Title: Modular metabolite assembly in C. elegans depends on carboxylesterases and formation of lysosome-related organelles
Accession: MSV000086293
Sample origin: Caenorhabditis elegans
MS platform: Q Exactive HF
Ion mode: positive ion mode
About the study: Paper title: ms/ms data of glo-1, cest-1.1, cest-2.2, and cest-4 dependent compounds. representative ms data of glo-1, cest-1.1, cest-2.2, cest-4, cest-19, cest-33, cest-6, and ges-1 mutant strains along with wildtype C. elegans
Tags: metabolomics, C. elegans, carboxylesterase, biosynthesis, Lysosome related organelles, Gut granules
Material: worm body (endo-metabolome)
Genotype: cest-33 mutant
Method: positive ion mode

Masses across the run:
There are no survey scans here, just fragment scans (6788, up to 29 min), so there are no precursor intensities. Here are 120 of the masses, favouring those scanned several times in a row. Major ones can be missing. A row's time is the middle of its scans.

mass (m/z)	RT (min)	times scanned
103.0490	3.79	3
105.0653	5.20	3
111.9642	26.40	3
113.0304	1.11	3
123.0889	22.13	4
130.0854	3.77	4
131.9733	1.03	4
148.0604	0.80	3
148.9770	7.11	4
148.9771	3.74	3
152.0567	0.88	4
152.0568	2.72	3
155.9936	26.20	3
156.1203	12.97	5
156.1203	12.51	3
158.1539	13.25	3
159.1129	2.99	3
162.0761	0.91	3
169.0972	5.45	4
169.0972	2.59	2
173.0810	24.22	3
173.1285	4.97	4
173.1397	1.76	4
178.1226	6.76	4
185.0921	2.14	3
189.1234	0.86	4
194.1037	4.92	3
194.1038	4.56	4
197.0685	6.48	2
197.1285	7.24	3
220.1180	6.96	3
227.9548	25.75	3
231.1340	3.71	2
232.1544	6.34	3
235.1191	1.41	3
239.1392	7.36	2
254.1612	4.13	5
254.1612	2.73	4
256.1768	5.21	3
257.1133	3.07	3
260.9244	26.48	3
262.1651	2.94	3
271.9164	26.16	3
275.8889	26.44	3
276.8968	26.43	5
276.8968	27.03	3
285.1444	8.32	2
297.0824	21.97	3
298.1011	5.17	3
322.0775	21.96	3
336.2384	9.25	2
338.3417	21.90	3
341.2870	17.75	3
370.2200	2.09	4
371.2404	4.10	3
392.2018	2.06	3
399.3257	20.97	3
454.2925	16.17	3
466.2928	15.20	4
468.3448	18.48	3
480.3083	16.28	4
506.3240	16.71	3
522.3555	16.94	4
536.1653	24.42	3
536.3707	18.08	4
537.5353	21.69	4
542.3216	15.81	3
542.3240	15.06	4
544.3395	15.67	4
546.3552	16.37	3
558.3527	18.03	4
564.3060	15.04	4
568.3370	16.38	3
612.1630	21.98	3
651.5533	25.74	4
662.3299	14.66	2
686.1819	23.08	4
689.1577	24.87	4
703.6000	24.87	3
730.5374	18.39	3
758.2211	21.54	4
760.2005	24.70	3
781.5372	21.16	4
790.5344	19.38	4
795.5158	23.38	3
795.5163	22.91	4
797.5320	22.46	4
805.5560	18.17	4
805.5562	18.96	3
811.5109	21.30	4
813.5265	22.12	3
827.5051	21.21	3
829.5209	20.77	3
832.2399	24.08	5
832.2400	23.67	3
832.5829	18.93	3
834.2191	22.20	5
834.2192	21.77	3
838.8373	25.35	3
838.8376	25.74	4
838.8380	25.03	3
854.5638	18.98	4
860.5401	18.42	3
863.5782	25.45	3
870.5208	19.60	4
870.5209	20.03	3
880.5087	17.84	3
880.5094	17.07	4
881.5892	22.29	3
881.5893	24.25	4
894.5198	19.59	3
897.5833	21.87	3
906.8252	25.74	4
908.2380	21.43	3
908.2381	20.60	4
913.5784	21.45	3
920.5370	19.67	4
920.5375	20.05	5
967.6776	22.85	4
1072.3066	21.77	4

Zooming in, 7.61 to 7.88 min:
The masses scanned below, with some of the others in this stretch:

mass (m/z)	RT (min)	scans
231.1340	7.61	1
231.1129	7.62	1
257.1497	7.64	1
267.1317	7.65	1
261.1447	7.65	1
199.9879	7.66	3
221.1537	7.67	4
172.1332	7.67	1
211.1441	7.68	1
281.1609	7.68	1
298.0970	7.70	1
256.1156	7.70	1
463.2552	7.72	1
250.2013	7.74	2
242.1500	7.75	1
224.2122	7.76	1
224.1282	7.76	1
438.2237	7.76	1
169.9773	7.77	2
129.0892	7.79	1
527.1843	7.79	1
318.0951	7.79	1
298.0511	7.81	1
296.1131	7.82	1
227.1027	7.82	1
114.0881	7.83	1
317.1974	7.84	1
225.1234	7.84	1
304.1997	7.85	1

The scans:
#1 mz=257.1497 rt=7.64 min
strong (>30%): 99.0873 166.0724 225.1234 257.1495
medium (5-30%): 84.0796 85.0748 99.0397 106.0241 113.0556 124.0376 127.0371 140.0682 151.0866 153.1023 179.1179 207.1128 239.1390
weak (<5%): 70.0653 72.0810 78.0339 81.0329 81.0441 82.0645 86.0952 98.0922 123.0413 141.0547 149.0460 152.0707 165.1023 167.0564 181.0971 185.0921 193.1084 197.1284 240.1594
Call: Low-mass fragments fit 82.0645 C5H8N+, 81.0329 C5H5O+. No confident formula. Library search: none.

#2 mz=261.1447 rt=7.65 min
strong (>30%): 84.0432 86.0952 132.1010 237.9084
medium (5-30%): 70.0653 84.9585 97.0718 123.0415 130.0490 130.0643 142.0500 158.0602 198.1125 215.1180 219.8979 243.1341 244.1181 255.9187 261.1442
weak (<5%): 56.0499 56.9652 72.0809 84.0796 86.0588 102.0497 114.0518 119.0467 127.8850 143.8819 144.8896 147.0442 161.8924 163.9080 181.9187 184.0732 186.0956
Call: Tentatively gamma-Glutamylleucine, CC(C)CC(NC(=O)CCC(N)C(=O)O)C(=O)O or a related isomer (C11H20N2O5, [M+H]+).
Structure candidates for C11H20N2O5 [M+H]+, most likely first:
gamma-Glutamylleucine, CC(C)CC(NC(=O)CCC(N)C(=O)O)C(=O)O: 0.44
gamma-Glu-Ile, CCC(C)C(NC(=O)CCC(N)C(=O)O)C(=O)O: 0.22
Glu-Leu, CC(C)CC(NC(=O)C(N)CCC(=O)O)C(=O)O: 0.05
2-[[(4S)-4-amino-4-carboxybutanoyl]amino]hexanoic acid, CCCCC(NC(=O)CCC(N)C(=O)O)C(=O)O: 0.03
something else: 0.26
Assigned peaks:
m/z 70.0653 C4H8N+ (C7H13NO5 lost)
m/z 84.0432 C4H6NO+ (C7H15NO4 lost)
m/z 84.0796 C5H10N+ (C6H11NO5 lost)
m/z 86.0952 C5H12N+ (C6H9NO5 lost)
m/z 130.0490 C5H8NO3+ (C6H13NO2 lost)
m/z 130.0643 C9H8N+
m/z 132.1010 C6H14NO2+ (C5H7NO3 lost)
m/z 261.1442 C11H21N2O5+ precursor

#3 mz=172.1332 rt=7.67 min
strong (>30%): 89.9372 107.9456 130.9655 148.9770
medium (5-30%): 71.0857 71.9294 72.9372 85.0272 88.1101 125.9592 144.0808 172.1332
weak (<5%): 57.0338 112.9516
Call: Tentative composition C9H18NO2+. This spectrum alone may not be enough to confirm it. Some main peaks are unassigned, so the spectrum may be mixed.

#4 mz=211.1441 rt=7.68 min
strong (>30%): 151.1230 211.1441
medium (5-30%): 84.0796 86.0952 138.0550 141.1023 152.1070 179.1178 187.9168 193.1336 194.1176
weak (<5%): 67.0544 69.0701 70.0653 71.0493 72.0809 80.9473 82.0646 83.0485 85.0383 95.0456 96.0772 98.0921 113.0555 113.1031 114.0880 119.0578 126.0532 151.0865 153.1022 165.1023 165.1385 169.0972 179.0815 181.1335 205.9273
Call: C11H19N2O2+; most likely C11H18N2O2 as [M+H]+. No structure assigned.

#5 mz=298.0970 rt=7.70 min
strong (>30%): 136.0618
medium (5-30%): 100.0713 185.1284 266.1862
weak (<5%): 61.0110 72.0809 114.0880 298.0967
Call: Tentative formulas, best first: C19H12N3O+ 0.13. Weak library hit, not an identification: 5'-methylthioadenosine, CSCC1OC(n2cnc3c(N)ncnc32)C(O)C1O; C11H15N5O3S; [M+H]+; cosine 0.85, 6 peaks.

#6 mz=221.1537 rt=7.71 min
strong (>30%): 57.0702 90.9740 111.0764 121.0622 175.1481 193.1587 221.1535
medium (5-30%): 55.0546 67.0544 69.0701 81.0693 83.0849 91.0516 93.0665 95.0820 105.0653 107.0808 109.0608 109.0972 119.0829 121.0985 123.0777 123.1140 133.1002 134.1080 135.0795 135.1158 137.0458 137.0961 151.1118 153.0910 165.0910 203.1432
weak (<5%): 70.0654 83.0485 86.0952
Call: Tentative composition C14H21O2+. A better scan would help confirm this.

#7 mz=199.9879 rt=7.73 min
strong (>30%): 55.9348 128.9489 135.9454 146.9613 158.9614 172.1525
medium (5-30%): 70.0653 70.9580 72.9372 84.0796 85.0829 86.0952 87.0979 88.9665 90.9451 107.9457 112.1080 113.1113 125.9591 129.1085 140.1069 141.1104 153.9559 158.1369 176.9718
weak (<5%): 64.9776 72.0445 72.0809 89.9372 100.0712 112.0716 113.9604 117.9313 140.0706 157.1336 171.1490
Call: Reads as inorganic or metal-containing ion.

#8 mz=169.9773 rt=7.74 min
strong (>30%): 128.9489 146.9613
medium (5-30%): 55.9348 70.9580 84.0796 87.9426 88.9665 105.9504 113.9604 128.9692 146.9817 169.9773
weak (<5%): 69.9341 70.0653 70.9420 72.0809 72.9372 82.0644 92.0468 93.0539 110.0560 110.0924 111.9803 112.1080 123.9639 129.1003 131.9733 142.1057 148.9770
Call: Reads as inorganic or metal-containing ion.

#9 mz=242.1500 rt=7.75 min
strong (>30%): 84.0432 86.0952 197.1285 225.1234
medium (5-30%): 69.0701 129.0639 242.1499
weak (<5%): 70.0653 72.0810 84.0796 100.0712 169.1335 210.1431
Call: Composition C11H20N3O3+; not identified further. Another ion of the same compound would help confirm this.

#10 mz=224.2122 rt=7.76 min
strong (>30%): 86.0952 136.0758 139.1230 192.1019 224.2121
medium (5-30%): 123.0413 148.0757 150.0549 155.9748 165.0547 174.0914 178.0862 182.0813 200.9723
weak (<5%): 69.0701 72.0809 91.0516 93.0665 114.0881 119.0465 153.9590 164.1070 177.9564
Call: Composition C13H26N3+; not identified further. Another ion of the same compound would help confirm this. Some main peaks are unassigned, so the spectrum may be mixed.

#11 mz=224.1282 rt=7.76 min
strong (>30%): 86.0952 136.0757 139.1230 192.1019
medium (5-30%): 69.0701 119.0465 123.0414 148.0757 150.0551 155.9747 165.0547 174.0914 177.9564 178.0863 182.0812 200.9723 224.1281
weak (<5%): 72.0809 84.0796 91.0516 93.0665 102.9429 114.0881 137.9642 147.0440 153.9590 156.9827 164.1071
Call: Tentative composition C12H18NO3+.

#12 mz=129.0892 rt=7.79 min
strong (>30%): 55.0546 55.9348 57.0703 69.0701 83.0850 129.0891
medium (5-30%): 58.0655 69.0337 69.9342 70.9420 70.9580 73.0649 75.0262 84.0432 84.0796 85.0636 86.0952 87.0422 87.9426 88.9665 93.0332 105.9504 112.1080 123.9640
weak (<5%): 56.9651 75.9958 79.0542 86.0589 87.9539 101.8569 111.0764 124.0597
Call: Neutral losses: C3H6 to 87.0422. Low-mass fragments fit 83.0850 C6H11+. No confident formula. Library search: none.

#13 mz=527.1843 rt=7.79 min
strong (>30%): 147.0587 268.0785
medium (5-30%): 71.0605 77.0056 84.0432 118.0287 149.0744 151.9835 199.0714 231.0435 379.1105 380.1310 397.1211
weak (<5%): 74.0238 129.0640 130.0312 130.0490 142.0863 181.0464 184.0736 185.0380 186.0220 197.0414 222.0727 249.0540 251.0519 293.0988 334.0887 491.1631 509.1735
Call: C19H35N4O9S2+; most likely C19H34N4O9S2 as [M+H]+. No structure assigned. Class: Carboxylic acids and derivatives.
Structure candidates for C19H34N4O9S2 [M+H]+, most likely first:
CC(C)(CO)C(O)C(=O)NCCC(=O)NCCSSCC(NC(=O)CCC(N)C(=O)O)C(=O)O (in silico): 0.21
something else: 0.79
Assigned peaks:
m/z 71.0605 C3H7N2+
m/z 77.0056 C2H5OS+
m/z 84.0432 C4H6NO+
m/z 118.0287 C7H4NO+
m/z 130.0312 C5H8NOS+
m/z 130.0490 C5H8NO3+
m/z 380.1310 C17H24N4O2S2+•

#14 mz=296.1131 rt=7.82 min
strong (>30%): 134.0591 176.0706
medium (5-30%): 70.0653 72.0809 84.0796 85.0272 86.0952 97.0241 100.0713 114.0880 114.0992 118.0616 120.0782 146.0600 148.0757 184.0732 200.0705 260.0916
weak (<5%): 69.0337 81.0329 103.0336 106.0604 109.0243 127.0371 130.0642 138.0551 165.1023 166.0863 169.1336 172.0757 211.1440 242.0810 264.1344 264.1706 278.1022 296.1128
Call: Tentative composition C14H18NO6+. This spectrum alone may not be enough to confirm it.
Assigned peaks:
m/z 69.0337 C4H5O+
m/z 70.0653 C4H8N+
m/z 72.0809 C4H10N+
m/z 84.0796 C5H10N+
m/z 85.0272 C4H5O2+
m/z 86.0952 C5H12N+
m/z 127.0371 C6H7O3+ (C8H11NO3 lost)
m/z 130.0642 C9H8N+ (C5H10O6 lost)
m/z 134.0591 C8H8NO+ (C6H10O5 lost)
m/z 146.0600 C9H8NO+ (C5H10O5 lost)
m/z 296.1128 C14H18NO6+ precursor

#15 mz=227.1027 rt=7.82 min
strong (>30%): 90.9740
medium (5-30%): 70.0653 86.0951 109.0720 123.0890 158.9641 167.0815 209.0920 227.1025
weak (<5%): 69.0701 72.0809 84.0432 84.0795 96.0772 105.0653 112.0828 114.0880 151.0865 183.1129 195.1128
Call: Tentative composition C10H15N2O4+. This spectrum alone may not be enough to confirm it. Some main peaks are unassigned, so the spectrum may be mixed.

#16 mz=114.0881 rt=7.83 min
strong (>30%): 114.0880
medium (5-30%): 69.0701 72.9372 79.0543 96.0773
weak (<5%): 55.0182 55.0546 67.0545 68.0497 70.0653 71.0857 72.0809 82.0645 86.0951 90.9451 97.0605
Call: Neutral losses: NH3 to 97.0605, H2O to 96.0773. No confident formula. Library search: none.

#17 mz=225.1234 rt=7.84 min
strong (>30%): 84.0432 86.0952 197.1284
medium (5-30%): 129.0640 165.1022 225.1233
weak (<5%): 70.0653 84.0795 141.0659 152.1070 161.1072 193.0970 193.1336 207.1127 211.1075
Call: C11H17N2O3+; most likely C11H16N2O3 as [M+H]+. No structure assigned. Class: Carboxylic acids and derivatives. A better scan would help confirm this.
Assigned peaks:
m/z 84.0432 C4H6NO+ (C7H11NO2 lost)
m/z 84.0795 C5H10N+ (C6H7NO3 lost)
m/z 86.0952 C5H12N+ (C6H5NO3 lost)
m/z 141.0659 C6H9N2O2+ (C5H8O lost)
m/z 225.1233 C11H17N2O3+ precursor

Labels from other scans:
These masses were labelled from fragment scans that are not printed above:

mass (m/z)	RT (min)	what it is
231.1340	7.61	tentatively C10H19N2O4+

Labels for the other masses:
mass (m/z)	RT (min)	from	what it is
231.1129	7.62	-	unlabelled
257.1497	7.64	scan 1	unlabelled
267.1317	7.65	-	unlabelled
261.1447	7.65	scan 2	tentatively gamma-Glutamylleucine or an isomer, C11H20N2O5 [M+H]+
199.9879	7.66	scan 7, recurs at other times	probably an inorganic or metal-containing ion (perhaps background, or a peak's tail)
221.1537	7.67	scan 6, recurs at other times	tentatively C14H21O2+ (perhaps background, or a peak's tail)
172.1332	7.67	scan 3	tentatively C9H18NO2+ (the spectrum may be mixed)
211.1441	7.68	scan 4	probably C11H18N2O2 [M+H]+
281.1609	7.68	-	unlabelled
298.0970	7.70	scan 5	unlabelled
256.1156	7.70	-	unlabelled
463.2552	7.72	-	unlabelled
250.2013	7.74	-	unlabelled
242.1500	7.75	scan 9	probably C11H20N3O3+
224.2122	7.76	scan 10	probably C13H26N3+ (the spectrum may be mixed)
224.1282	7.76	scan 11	tentatively C12H18NO3+
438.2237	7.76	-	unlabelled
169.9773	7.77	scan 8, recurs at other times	probably an inorganic or metal-containing ion (perhaps background, or a peak's tail)
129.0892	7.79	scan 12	unlabelled
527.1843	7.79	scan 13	probably C19H34N4O9S2 [M+H]+
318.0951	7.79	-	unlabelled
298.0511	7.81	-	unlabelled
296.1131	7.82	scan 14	tentatively C14H18NO6+
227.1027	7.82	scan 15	tentatively C10H15N2O4+ (the spectrum may be mixed)
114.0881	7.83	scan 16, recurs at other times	unlabelled (perhaps background, or a peak's tail)
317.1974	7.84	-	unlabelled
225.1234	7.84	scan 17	probably C11H16N2O3 [M+H]+
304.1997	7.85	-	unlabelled